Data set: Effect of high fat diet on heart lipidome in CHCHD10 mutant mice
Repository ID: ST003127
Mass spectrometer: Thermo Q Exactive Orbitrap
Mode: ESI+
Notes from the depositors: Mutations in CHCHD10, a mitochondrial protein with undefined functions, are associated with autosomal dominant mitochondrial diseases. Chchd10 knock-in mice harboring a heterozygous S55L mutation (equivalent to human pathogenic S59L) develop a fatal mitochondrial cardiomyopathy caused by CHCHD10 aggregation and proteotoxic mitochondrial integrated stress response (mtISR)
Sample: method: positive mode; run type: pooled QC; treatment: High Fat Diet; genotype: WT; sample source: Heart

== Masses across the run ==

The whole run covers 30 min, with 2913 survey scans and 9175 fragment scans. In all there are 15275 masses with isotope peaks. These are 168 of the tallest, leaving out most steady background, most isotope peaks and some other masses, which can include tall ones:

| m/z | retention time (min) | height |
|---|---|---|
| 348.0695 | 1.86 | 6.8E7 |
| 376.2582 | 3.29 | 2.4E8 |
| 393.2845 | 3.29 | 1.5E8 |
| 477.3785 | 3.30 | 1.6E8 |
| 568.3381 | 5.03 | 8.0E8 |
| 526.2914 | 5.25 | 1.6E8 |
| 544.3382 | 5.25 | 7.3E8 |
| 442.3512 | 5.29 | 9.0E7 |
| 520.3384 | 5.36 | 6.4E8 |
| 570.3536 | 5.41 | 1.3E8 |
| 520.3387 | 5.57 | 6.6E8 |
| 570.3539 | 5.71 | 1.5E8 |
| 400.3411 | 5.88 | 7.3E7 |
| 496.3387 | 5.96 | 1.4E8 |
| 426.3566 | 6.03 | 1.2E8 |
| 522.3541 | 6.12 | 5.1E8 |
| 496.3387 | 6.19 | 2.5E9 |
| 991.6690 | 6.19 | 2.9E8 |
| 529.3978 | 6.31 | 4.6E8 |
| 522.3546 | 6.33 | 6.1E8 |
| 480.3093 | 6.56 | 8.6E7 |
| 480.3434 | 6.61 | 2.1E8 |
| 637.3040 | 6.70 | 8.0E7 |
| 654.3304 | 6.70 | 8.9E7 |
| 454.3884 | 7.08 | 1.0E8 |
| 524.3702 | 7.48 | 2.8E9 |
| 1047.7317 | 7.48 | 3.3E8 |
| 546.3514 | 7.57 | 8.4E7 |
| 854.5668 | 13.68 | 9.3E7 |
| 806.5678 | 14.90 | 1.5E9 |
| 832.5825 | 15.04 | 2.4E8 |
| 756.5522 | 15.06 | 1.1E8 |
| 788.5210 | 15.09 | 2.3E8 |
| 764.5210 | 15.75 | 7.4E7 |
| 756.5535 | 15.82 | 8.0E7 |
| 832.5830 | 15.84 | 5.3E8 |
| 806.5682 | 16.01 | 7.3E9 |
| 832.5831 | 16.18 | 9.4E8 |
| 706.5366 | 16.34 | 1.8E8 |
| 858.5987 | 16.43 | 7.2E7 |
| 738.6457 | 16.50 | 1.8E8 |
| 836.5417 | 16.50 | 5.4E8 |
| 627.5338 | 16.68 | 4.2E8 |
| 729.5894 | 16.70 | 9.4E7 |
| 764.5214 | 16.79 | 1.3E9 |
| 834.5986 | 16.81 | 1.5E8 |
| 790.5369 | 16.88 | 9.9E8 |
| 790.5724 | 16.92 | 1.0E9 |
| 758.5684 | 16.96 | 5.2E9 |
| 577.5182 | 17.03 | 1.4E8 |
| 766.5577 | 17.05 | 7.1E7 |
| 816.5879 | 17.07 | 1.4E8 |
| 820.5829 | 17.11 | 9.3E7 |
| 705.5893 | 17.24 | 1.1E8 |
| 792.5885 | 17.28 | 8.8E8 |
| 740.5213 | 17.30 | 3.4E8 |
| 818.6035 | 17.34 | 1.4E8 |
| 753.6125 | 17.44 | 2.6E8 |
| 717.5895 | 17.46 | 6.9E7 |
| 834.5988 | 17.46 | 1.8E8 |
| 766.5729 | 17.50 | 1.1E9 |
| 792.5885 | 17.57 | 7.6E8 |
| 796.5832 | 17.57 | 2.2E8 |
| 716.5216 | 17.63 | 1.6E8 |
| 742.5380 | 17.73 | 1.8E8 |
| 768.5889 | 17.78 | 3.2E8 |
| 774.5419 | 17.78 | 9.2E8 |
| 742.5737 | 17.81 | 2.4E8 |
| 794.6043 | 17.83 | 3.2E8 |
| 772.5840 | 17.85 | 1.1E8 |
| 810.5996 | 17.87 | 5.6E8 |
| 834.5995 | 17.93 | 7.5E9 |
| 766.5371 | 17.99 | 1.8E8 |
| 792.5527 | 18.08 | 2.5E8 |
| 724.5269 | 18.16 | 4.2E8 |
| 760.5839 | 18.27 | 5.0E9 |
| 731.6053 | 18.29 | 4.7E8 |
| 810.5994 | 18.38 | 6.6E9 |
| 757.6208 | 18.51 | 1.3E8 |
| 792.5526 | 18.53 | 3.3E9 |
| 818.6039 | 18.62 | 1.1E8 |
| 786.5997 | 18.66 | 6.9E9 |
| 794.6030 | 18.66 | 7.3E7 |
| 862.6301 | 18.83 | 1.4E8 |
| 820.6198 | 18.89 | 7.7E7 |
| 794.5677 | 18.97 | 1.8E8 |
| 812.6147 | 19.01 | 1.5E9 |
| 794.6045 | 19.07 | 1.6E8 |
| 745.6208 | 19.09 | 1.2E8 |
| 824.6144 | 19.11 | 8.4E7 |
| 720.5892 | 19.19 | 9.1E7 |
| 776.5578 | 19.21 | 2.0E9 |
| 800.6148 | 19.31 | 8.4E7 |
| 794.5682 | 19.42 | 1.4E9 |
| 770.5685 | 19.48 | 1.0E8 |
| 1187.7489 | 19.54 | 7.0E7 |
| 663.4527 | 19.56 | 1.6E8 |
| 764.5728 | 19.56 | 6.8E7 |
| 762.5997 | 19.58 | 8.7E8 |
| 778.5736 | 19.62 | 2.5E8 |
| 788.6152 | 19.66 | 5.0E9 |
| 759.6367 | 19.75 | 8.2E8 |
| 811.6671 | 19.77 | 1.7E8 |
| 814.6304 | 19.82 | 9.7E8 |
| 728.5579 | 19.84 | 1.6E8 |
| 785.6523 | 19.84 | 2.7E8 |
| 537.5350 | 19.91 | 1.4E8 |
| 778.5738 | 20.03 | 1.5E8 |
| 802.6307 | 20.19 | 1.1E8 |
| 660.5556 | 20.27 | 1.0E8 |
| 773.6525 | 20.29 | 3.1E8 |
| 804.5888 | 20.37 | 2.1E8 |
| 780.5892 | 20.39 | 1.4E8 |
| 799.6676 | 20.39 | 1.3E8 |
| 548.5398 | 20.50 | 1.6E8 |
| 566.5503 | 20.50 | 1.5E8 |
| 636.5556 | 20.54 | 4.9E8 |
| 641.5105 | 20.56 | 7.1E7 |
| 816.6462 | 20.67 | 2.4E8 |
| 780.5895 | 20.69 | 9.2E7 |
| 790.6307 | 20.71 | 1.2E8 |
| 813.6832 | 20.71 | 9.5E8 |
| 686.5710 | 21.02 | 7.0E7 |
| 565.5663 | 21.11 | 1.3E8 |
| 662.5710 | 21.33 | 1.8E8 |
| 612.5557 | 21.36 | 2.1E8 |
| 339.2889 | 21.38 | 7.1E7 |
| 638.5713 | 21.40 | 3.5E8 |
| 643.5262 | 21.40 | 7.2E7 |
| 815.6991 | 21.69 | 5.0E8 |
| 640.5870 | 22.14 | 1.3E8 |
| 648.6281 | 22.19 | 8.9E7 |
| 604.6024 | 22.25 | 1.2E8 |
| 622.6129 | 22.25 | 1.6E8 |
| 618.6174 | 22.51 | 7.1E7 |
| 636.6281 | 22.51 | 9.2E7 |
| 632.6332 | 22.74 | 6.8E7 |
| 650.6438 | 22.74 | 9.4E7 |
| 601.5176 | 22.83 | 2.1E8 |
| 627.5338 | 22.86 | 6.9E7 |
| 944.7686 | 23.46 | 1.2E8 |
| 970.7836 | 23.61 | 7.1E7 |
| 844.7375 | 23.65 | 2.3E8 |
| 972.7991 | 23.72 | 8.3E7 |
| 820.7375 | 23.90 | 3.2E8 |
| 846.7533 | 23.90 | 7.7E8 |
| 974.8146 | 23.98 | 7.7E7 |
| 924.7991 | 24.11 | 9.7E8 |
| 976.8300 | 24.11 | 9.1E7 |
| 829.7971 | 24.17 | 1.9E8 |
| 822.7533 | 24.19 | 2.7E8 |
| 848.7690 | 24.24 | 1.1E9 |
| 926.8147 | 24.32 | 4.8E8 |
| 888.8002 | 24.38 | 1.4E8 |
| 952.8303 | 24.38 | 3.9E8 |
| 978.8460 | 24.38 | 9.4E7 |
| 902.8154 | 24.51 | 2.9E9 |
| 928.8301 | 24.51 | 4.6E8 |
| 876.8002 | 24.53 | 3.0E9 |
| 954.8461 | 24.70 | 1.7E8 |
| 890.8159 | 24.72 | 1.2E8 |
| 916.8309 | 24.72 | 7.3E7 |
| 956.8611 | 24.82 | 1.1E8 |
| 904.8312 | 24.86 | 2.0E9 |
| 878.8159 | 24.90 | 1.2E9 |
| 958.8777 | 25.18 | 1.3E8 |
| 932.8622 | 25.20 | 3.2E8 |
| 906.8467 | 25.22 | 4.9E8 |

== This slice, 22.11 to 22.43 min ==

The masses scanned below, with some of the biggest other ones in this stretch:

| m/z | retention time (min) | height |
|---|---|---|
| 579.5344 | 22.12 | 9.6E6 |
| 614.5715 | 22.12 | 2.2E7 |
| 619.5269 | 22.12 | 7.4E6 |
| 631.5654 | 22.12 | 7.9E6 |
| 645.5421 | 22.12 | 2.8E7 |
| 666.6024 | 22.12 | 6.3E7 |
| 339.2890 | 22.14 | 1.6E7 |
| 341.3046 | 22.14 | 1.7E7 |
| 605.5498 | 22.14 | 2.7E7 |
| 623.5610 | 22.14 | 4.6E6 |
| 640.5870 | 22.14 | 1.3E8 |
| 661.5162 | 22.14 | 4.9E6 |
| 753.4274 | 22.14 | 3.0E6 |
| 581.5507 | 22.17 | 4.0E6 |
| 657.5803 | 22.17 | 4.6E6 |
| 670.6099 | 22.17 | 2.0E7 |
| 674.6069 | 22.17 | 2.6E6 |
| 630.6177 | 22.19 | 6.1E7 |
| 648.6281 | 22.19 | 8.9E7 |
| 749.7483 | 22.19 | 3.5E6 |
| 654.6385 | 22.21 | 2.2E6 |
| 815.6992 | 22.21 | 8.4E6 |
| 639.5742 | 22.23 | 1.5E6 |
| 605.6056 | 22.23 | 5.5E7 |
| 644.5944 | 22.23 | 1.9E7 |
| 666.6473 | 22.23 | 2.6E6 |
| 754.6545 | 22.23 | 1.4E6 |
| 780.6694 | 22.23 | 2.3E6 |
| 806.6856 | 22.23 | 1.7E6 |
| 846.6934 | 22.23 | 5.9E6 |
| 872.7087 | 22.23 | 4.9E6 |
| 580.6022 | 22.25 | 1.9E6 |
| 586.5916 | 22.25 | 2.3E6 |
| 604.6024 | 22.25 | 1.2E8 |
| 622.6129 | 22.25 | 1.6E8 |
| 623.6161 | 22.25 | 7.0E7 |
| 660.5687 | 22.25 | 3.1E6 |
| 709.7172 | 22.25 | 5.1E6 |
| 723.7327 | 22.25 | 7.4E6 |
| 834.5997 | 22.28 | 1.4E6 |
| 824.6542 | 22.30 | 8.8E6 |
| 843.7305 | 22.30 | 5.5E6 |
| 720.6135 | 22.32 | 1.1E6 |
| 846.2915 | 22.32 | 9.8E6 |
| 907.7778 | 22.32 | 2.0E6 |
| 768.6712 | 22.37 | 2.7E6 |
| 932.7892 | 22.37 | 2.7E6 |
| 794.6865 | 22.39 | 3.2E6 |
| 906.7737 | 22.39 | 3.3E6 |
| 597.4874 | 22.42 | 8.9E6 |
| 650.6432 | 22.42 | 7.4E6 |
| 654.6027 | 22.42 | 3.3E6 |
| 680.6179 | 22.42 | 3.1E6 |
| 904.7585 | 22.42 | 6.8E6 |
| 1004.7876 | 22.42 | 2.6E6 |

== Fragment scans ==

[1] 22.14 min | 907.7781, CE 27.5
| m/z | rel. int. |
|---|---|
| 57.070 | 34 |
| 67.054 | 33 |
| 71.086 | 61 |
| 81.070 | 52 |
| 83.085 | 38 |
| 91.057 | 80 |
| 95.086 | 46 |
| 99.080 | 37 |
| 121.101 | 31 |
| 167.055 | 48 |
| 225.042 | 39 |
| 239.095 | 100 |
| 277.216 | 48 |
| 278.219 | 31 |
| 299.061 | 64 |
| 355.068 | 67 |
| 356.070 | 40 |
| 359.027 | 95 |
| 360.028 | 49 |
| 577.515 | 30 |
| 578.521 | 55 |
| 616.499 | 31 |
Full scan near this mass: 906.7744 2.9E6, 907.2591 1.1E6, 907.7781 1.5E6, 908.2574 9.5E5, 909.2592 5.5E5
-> Small ions: 121.101 C9H13+, 99.080 C6H11O+, 95.086 C7H11+, 83.085 C6H11+, 81.070 C6H9+, 71.086 C5H11+, 67.054 C5H7+, 57.070 C4H9+. The spectrum may be mixed.

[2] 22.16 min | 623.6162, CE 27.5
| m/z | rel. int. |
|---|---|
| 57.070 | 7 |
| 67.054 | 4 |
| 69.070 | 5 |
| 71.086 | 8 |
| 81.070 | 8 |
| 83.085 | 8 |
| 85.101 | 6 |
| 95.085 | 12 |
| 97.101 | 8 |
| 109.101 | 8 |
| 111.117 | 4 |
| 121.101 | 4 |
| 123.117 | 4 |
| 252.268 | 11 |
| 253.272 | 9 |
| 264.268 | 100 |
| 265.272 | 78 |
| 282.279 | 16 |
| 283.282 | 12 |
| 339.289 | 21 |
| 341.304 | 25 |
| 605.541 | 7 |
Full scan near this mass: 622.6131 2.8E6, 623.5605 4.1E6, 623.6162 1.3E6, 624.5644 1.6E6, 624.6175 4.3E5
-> Lipid Cer 40:1;O2 (C40H79NO3, [M+H]+); chains and positions are not fixed. The selected precursor is its M+1 isotope peak. Estimated probability 0.91. The spectrum may be mixed.

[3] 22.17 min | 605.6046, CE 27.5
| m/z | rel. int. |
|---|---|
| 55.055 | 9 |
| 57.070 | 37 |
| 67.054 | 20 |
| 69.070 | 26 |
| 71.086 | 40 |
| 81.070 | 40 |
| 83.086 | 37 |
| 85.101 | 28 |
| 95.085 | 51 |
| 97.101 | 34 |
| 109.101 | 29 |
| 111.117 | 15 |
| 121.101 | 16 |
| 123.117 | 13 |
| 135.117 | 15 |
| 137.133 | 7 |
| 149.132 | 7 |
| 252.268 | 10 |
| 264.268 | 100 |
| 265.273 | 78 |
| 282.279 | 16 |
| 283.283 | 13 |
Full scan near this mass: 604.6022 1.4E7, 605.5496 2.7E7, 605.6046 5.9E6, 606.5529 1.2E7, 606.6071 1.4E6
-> A weak lead: Cer 40:1;O2, C40H79NO3, [M+H-H2O]+. The selected precursor is its M+1 isotope peak. Estimated probability 0.60. The spectrum may be mixed.

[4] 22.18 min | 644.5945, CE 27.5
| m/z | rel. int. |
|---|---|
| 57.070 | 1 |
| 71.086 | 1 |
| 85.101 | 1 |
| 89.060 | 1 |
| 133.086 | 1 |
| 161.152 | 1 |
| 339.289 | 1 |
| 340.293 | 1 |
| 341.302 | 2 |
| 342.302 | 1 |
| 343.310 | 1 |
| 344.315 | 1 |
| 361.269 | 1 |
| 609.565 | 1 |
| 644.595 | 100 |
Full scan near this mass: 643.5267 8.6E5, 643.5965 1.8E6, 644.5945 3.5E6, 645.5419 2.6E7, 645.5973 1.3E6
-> Ion formula C40H79NNaO3+; adduct and structure open. Estimated probability 0.98. Likely class: Sphingolipids. This ion alone may not settle the call.
Assigned peaks: 57.070 C4H9+; 71.086 C5H11+; 85.101 C6H13+; 161.152 C9H21O2+; 339.289 C21H39O3+; 344.315 C20H42NO3+; 644.595 C40H79NNaO3+ (precursor)

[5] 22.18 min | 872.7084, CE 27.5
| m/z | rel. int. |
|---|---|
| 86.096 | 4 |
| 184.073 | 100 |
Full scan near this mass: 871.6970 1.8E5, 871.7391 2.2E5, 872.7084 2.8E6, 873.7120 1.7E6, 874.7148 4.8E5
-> C50H99NO8P+; most likely C50H98NO8P as [M+H]+. No structure assigned. Estimated probability 1.00. Likely class: Glycerophospholipids.

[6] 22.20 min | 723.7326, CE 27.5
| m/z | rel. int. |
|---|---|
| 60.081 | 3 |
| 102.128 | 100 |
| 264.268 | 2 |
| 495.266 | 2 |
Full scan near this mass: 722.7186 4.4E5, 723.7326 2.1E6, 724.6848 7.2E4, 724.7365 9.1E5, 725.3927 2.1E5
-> Ion C46H95N2O3+; neutral C46H94N2O3, RDBE 1; structure open.
Assigned peaks: 102.128 C6H16N+

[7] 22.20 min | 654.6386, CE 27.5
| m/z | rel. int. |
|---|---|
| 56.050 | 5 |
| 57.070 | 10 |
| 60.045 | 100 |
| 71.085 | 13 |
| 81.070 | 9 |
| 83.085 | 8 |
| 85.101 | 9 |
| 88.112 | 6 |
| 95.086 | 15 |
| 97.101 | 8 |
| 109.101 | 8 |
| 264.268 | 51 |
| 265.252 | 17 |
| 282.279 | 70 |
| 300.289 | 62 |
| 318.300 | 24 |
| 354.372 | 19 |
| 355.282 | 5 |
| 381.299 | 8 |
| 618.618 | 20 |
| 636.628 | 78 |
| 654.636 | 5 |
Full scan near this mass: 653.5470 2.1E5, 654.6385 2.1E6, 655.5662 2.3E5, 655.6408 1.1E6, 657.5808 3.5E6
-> A weak lead: Cer 41:0;O3, C41H83NO4, [M+H]+. Estimated probability 0.57.
Assigned peaks: 56.050 C3H6N+; 57.070 C4H9+; 60.045 C2H6NO+; 71.085 C5H11+; 81.070 C6H9+; 83.085 C6H11+; 85.101 C6H13+; 88.112 C5H14N+; 95.086 C7H11+; 97.101 C7H13+; 109.101 C8H13+; 264.268 C18H34N+; 265.252 C18H33O+; 282.279 C18H36NO+; 300.289 C18H38NO2+; 318.300 C18H40NO3+; 354.372 C23H48NO+; 618.618 C41H80NO2+; 636.628 C41H82NO3+; 654.636 C41H84NO4+ (precursor)

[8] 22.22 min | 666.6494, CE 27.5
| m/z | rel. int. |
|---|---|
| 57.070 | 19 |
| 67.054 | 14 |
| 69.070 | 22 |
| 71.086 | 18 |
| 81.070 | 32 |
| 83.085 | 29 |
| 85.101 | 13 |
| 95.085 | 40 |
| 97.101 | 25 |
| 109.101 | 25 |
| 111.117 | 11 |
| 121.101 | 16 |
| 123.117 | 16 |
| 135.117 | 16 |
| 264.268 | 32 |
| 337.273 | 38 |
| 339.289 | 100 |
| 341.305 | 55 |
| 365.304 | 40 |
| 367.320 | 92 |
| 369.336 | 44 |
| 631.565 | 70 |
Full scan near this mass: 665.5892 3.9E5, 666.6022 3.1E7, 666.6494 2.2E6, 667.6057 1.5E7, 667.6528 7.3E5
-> Small ions: 135.117 C10H15+, 123.117 C9H15+, 121.101 C9H13+, 111.117 C8H15+, 109.101 C8H13+, 97.101 C7H13+, 95.085 C7H11+, 85.101 C6H13+, 83.085 C6H11+, 81.070 C6H9+, 71.086 C5H11+, 69.070 C5H9+, 67.054 C5H7+, 57.070 C4H9+. The spectrum may be mixed.

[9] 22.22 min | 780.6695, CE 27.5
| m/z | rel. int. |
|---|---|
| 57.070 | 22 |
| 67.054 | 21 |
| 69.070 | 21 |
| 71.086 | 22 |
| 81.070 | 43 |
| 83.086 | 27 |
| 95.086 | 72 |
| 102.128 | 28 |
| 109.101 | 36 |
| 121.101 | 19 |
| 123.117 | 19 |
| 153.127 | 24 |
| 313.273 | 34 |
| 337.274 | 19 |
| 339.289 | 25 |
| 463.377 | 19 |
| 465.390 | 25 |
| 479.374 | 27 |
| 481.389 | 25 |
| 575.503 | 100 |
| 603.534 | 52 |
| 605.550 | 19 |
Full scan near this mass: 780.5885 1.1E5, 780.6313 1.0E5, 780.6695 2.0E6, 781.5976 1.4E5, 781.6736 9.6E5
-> Tentative composition C47H90NO7+. The call may need more than this one scan. Estimated probability 0.77.
Assigned peaks: 57.070 C4H9+; 67.054 C5H7+; 69.070 C5H9+; 71.086 C5H11+; 81.070 C6H9+; 83.086 C6H11+; 95.086 C7H11+; 109.101 C8H13+; 121.101 C9H13+; 123.117 C9H15+; 153.127 C10H17O+; 313.273 C19H37O3+; 337.274 C21H37O3+; 339.289 C21H39O3+; 463.377 C29H51O4+; 479.374 C29H51O5+; 481.389 C29H53O5+; 575.503 C37H67O4+; 603.534 C39H71O4+; 605.550 C39H73O4+

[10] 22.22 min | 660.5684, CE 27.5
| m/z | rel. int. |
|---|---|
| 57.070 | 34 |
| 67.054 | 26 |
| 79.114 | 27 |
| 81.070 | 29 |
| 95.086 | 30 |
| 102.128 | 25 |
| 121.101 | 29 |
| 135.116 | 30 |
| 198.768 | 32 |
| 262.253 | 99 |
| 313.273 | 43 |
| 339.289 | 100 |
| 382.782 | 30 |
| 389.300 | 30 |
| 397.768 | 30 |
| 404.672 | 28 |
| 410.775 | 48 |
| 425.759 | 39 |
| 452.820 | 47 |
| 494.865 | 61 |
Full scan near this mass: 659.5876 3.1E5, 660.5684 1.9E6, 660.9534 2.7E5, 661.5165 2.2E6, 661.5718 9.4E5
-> Elutes with scan 4, and the two masses fit one molecule, C40H79NO3, as [M+Na]+ there and [M+K]+ here. Lipid Cer 40:1;O2 (C40H79NO3, [M+K]+); chains and positions are not fixed. This ion alone may not settle the call. Estimated probability 0.90.
Assigned peaks: 57.070 C4H9+; 67.054 C5H7+; 81.070 C6H9+; 95.086 C7H11+; 102.128 C6H16N+; 121.101 C9H13+; 262.253 C18H32N+; 313.273 C19H37O3+; 339.289 C21H39O3+

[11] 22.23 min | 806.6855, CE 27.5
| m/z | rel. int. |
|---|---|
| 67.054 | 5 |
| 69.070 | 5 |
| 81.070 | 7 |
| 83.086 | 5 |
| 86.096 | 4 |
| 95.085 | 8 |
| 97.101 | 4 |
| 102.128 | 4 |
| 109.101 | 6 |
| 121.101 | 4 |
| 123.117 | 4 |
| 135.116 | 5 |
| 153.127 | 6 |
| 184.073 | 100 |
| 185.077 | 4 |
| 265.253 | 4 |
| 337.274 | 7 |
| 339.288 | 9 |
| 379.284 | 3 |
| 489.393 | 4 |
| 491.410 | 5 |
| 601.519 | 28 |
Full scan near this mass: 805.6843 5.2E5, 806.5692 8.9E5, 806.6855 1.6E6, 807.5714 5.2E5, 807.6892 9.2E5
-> Small ions: 153.127 C10H17O+, 109.101 C8H13+, 95.085 C7H11+, 81.070 C6H9+, 69.070 C5H9+.

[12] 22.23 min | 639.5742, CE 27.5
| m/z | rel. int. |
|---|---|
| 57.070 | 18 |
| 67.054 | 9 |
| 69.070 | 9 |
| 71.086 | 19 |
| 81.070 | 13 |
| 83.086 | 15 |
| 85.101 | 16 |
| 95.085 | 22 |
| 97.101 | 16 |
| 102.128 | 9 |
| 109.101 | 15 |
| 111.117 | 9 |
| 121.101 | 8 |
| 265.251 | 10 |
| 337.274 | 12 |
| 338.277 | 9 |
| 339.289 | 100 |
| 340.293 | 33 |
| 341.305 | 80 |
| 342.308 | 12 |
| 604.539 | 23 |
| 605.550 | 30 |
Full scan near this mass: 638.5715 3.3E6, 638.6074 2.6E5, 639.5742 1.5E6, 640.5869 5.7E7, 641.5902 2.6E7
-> Tentative composition C39H76NO5+.

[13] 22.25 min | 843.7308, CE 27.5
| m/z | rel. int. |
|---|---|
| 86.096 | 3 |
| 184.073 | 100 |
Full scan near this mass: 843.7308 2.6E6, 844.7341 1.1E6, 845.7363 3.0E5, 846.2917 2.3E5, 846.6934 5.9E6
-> Ion formula C49H100N2O6P+; adduct and structure open. Estimated probability 0.99.

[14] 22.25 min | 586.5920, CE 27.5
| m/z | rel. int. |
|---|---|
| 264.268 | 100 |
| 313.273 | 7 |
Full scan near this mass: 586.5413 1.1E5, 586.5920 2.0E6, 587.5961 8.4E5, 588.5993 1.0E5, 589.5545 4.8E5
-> C40H76NO+; most likely C40H79NO3 as [M+H-2H2O]+. No structure assigned. Estimated probability 0.84. Likely class: Sphingolipids.
Assigned peaks: 264.268 C18H34N+

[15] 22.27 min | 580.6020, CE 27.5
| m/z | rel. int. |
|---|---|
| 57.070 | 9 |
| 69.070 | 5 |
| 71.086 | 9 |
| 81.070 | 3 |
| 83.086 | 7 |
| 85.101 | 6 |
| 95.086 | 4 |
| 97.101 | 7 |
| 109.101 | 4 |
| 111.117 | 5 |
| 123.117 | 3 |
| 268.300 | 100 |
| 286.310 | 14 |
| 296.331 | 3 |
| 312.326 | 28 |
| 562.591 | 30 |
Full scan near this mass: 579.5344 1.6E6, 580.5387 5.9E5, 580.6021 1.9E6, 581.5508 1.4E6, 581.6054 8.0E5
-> C38H78NO2+; most likely C38H77NO2 as [M+H]+. No structure assigned. Estimated probability 0.90.
Ranked candidates for C38H77NO2 [M+H]+: N-[(2S,3R)-3-hydroxyoctadecan-2-yl]icosanamide, CCCCCCCCCCCCCCCCCCCC(=O)NC(C)C(O)CCCCCCCCCCCCCCC 28%; N-(1-hydroxyoctadecan-2-yl)icosanamide, CCCCCCCCCCCCCCCCCCCC(=O)NC(CO)CCCCCCCCCCCCCCCC 7%; other 65%
Assigned peaks: 57.070 C4H9+; 69.070 C5H9+; 71.086 C5H11+; 83.086 C6H11+; 85.101 C6H13+; 97.101 C7H13+; 111.117 C8H15+; 268.300 C18H38N+; 286.310 C18H40NO+; 312.326 C20H42NO+; 562.591 C38H76NO+

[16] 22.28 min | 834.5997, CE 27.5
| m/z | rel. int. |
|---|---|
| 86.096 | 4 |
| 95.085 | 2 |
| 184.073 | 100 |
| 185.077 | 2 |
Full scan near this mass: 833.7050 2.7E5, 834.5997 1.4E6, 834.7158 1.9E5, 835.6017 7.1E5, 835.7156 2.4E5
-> Level 3: PC 40:6 | C48H84NO8P | [M+H]+. Sum composition; the individual chains are not resolved.
Assigned peaks: 86.096 C5H12N+

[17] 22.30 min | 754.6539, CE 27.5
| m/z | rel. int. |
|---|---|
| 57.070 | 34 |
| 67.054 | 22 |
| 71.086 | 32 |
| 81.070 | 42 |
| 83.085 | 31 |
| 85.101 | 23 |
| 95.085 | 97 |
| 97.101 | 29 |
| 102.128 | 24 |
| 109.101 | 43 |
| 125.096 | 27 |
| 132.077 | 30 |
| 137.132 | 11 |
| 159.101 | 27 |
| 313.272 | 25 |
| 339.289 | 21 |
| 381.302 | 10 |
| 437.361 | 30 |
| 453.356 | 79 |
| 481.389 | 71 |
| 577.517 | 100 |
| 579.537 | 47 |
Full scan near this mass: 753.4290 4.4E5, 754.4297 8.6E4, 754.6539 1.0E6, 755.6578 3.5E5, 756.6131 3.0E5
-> Ion formula C45H88NO7+; adduct and structure open. Estimated probability 0.96. Likely class: Glycerolipids.
Assigned peaks: 57.070 C4H9+; 67.054 C5H7+; 71.086 C5H11+; 81.070 C6H9+; 83.085 C6H11+; 85.101 C6H13+; 95.085 C7H11+; 97.101 C7H13+; 109.101 C8H13+; 125.096 C8H13O+; 137.132 C10H17+; 159.101 C8H15O3+; 313.272 C19H37O3+; 339.289 C21H39O3+; 381.302 C26H39NO+•; 437.361 C27H49O4+; 453.356 C27H49O5+; 481.389 C29H53O5+; 577.517 C37H69O4+; 579.537 C37H71O4+

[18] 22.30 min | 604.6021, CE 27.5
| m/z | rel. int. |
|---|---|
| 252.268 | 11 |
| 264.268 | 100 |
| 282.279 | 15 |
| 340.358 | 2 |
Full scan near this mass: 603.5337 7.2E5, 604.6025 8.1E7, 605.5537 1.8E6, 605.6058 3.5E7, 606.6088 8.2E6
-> ceramide; Cer 18:1;O2/22:0; C40H79NO3; [M+H-H2O]+.
Assigned peaks: 252.268 C17H34N+; 264.268 C18H34N+; 282.279 C18H36NO+

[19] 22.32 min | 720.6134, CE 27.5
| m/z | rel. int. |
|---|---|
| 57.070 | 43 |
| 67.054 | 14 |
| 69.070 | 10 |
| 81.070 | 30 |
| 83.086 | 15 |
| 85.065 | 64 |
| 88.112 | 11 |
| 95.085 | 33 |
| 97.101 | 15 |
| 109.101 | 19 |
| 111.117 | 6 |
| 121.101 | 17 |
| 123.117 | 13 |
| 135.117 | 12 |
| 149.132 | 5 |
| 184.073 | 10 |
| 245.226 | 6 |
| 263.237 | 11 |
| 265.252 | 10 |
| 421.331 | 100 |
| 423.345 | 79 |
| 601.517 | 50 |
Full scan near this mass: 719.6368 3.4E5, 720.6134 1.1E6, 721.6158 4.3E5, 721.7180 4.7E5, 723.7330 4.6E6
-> Ion formula C44H82NO6+; adduct and structure open. Estimated probability 0.99. Likely class: Glycerolipids.
Assigned peaks: 57.070 C4H9+; 67.054 C5H7+; 69.070 C5H9+; 81.070 C6H9+; 83.086 C6H11+; 85.065 C5H9O+; 95.085 C7H11+; 97.101 C7H13+; 109.101 C8H13+; 111.117 C8H15+; 121.101 C9H13+; 123.117 C9H15+; 135.117 C10H15+; 149.132 C11H17+; 245.226 C18H29+; 263.237 C18H31O+; 265.252 C18H33O+; 421.331 C26H45O4+; 423.345 C26H47O4+; 601.517 C39H69O4+

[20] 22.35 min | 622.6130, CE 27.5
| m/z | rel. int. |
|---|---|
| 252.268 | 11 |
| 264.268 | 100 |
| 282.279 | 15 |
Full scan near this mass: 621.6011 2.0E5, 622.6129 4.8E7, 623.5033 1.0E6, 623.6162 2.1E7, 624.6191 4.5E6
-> Comes out with scan 10, and together they fit one molecule, C40H79NO3, as [M+K]+ there and [M+H]+ here. ceramide; Cer 18:1;O2/22:0; C40H79NO3; [M+H]+. Double-bond positions are not determined.
Assigned peaks: 252.268 C17H34N+; 264.268 C18H34N+; 282.279 C18H36NO+

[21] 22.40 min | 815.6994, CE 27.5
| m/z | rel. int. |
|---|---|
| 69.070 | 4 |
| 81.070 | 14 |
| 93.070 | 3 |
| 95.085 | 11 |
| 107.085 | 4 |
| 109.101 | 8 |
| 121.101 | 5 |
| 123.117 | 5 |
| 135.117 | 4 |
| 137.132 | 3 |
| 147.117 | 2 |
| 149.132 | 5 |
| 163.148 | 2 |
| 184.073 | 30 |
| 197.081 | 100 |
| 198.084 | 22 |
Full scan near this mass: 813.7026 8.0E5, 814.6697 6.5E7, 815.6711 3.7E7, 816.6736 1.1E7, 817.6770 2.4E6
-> Tentative composition C47H96N2O6P+.

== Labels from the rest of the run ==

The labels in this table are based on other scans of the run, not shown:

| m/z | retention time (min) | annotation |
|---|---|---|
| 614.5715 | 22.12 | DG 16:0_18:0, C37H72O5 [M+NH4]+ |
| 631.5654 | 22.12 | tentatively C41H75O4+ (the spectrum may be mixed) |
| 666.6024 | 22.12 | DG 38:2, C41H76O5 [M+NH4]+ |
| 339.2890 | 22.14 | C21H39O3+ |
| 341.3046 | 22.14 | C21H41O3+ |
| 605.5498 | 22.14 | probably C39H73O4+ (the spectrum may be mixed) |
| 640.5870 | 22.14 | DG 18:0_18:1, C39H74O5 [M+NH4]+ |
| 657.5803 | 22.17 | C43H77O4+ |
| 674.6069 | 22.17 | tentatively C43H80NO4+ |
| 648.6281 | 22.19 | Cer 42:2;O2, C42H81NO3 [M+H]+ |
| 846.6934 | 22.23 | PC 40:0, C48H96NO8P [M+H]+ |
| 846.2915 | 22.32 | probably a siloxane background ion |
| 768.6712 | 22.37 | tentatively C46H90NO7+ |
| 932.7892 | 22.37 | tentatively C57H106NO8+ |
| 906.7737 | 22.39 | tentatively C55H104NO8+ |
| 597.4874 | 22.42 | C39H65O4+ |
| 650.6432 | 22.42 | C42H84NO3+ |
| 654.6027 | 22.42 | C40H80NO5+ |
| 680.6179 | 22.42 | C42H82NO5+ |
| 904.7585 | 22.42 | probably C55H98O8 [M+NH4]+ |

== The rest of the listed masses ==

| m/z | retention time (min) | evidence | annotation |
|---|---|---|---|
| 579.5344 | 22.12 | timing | probably [M+H-H2O]+ of the molecule that gives 614.5715 (DG 16:0_18:0) |
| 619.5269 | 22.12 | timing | probably [M+Na]+ of the molecule that gives 614.5715 (DG 16:0_18:0) |
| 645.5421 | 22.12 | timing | probably [M+Na]+ of the molecule that gives 640.5870 (DG 18:0_18:1) |
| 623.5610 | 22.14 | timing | probably [M+H]+ of the molecule that gives 640.5870 (DG 18:0_18:1) |
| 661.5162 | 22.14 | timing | probably [M+K]+ of the molecule that gives 640.5870 (DG 18:0_18:1) |
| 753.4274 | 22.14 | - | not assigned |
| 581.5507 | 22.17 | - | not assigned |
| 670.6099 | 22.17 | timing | probably [M+Na]+ of the molecule that gives 648.6281 (Cer 42:2;O2) |
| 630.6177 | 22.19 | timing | probably [M+H-H2O]+ of the molecule that gives 648.6281 (Cer 42:2;O2) |
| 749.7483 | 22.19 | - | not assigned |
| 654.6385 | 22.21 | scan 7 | tentatively Cer 41:0;O3, C41H83NO4 [M+H]+ |
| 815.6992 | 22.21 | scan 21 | tentatively C47H96N2O6P+ |
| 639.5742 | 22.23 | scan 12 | perhaps an isotope peak of C39H76NO5+ |
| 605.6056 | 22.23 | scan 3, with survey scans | probably an isotope peak of 604.6024 |
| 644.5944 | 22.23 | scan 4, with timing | probably [M+Na]+ of the molecule that gives 622.6129 (Cer 18:1;O2/22:0) |
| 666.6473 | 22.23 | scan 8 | not assigned |
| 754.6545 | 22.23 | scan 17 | C45H88NO7+ |
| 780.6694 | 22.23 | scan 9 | tentatively C47H90NO7+ |
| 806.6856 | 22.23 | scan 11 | not assigned |
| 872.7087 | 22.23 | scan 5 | probably C50H98NO8P [M+H]+ |
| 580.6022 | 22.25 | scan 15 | probably C38H77NO2 [M+H]+ |
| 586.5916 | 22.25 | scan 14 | probably C40H79NO3 [M+H-2H2O]+ |
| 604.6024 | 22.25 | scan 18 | Cer 18:1;O2/22:0, C40H79NO3 [M+H-H2O]+ |
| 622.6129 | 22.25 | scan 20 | Cer 18:1;O2/22:0, C40H79NO3 [M+H]+ |
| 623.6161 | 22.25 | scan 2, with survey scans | probably an isotope peak of 622.6129 |
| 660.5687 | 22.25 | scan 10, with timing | probably [M+K]+ of the molecule that gives 622.6129 (Cer 18:1;O2/22:0) |
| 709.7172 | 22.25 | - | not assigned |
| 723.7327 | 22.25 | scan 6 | C46H95N2O3+ |
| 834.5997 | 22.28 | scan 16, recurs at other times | PC 40:6, C48H84NO8P [M+H]+ (perhaps background, or a peak's tail) |
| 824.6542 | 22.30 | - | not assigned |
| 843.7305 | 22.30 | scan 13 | C49H100N2O6P+ |
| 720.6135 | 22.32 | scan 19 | C44H82NO6+ |
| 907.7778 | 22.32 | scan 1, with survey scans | probably an isotope peak of 906.7737 |
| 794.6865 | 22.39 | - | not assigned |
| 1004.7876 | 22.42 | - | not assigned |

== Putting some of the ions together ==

- At 22.12 min, 3 masses probably come from one molecule, DG 16:0_18:0 (C37H72O5): 614.5715 [M+NH4]+, 619.5269 [M+Na]+ and 579.5344 [M+H-H2O]+.
- At 22.14 min, 4 masses probably come from one molecule, DG 18:0_18:1 (C39H74O5): 640.5870 [M+NH4]+, 623.5610 [M+H]+, 645.5421 [M+Na]+ and 661.5162 [M+K]+.
- At 22.19 min, 3 masses probably come from one molecule, Cer 42:2;O2 (C42H81NO3): 648.6281 [M+H]+, 670.6099 [M+Na]+ and 630.6177 [M+H-H2O]+.
- At 22.25 min, 3 masses probably come from one molecule, Cer 18:1;O2/22:0 (C40H79NO3): 622.6129 [M+H]+, 644.5944 [M+Na]+ and 660.5687 [M+K]+.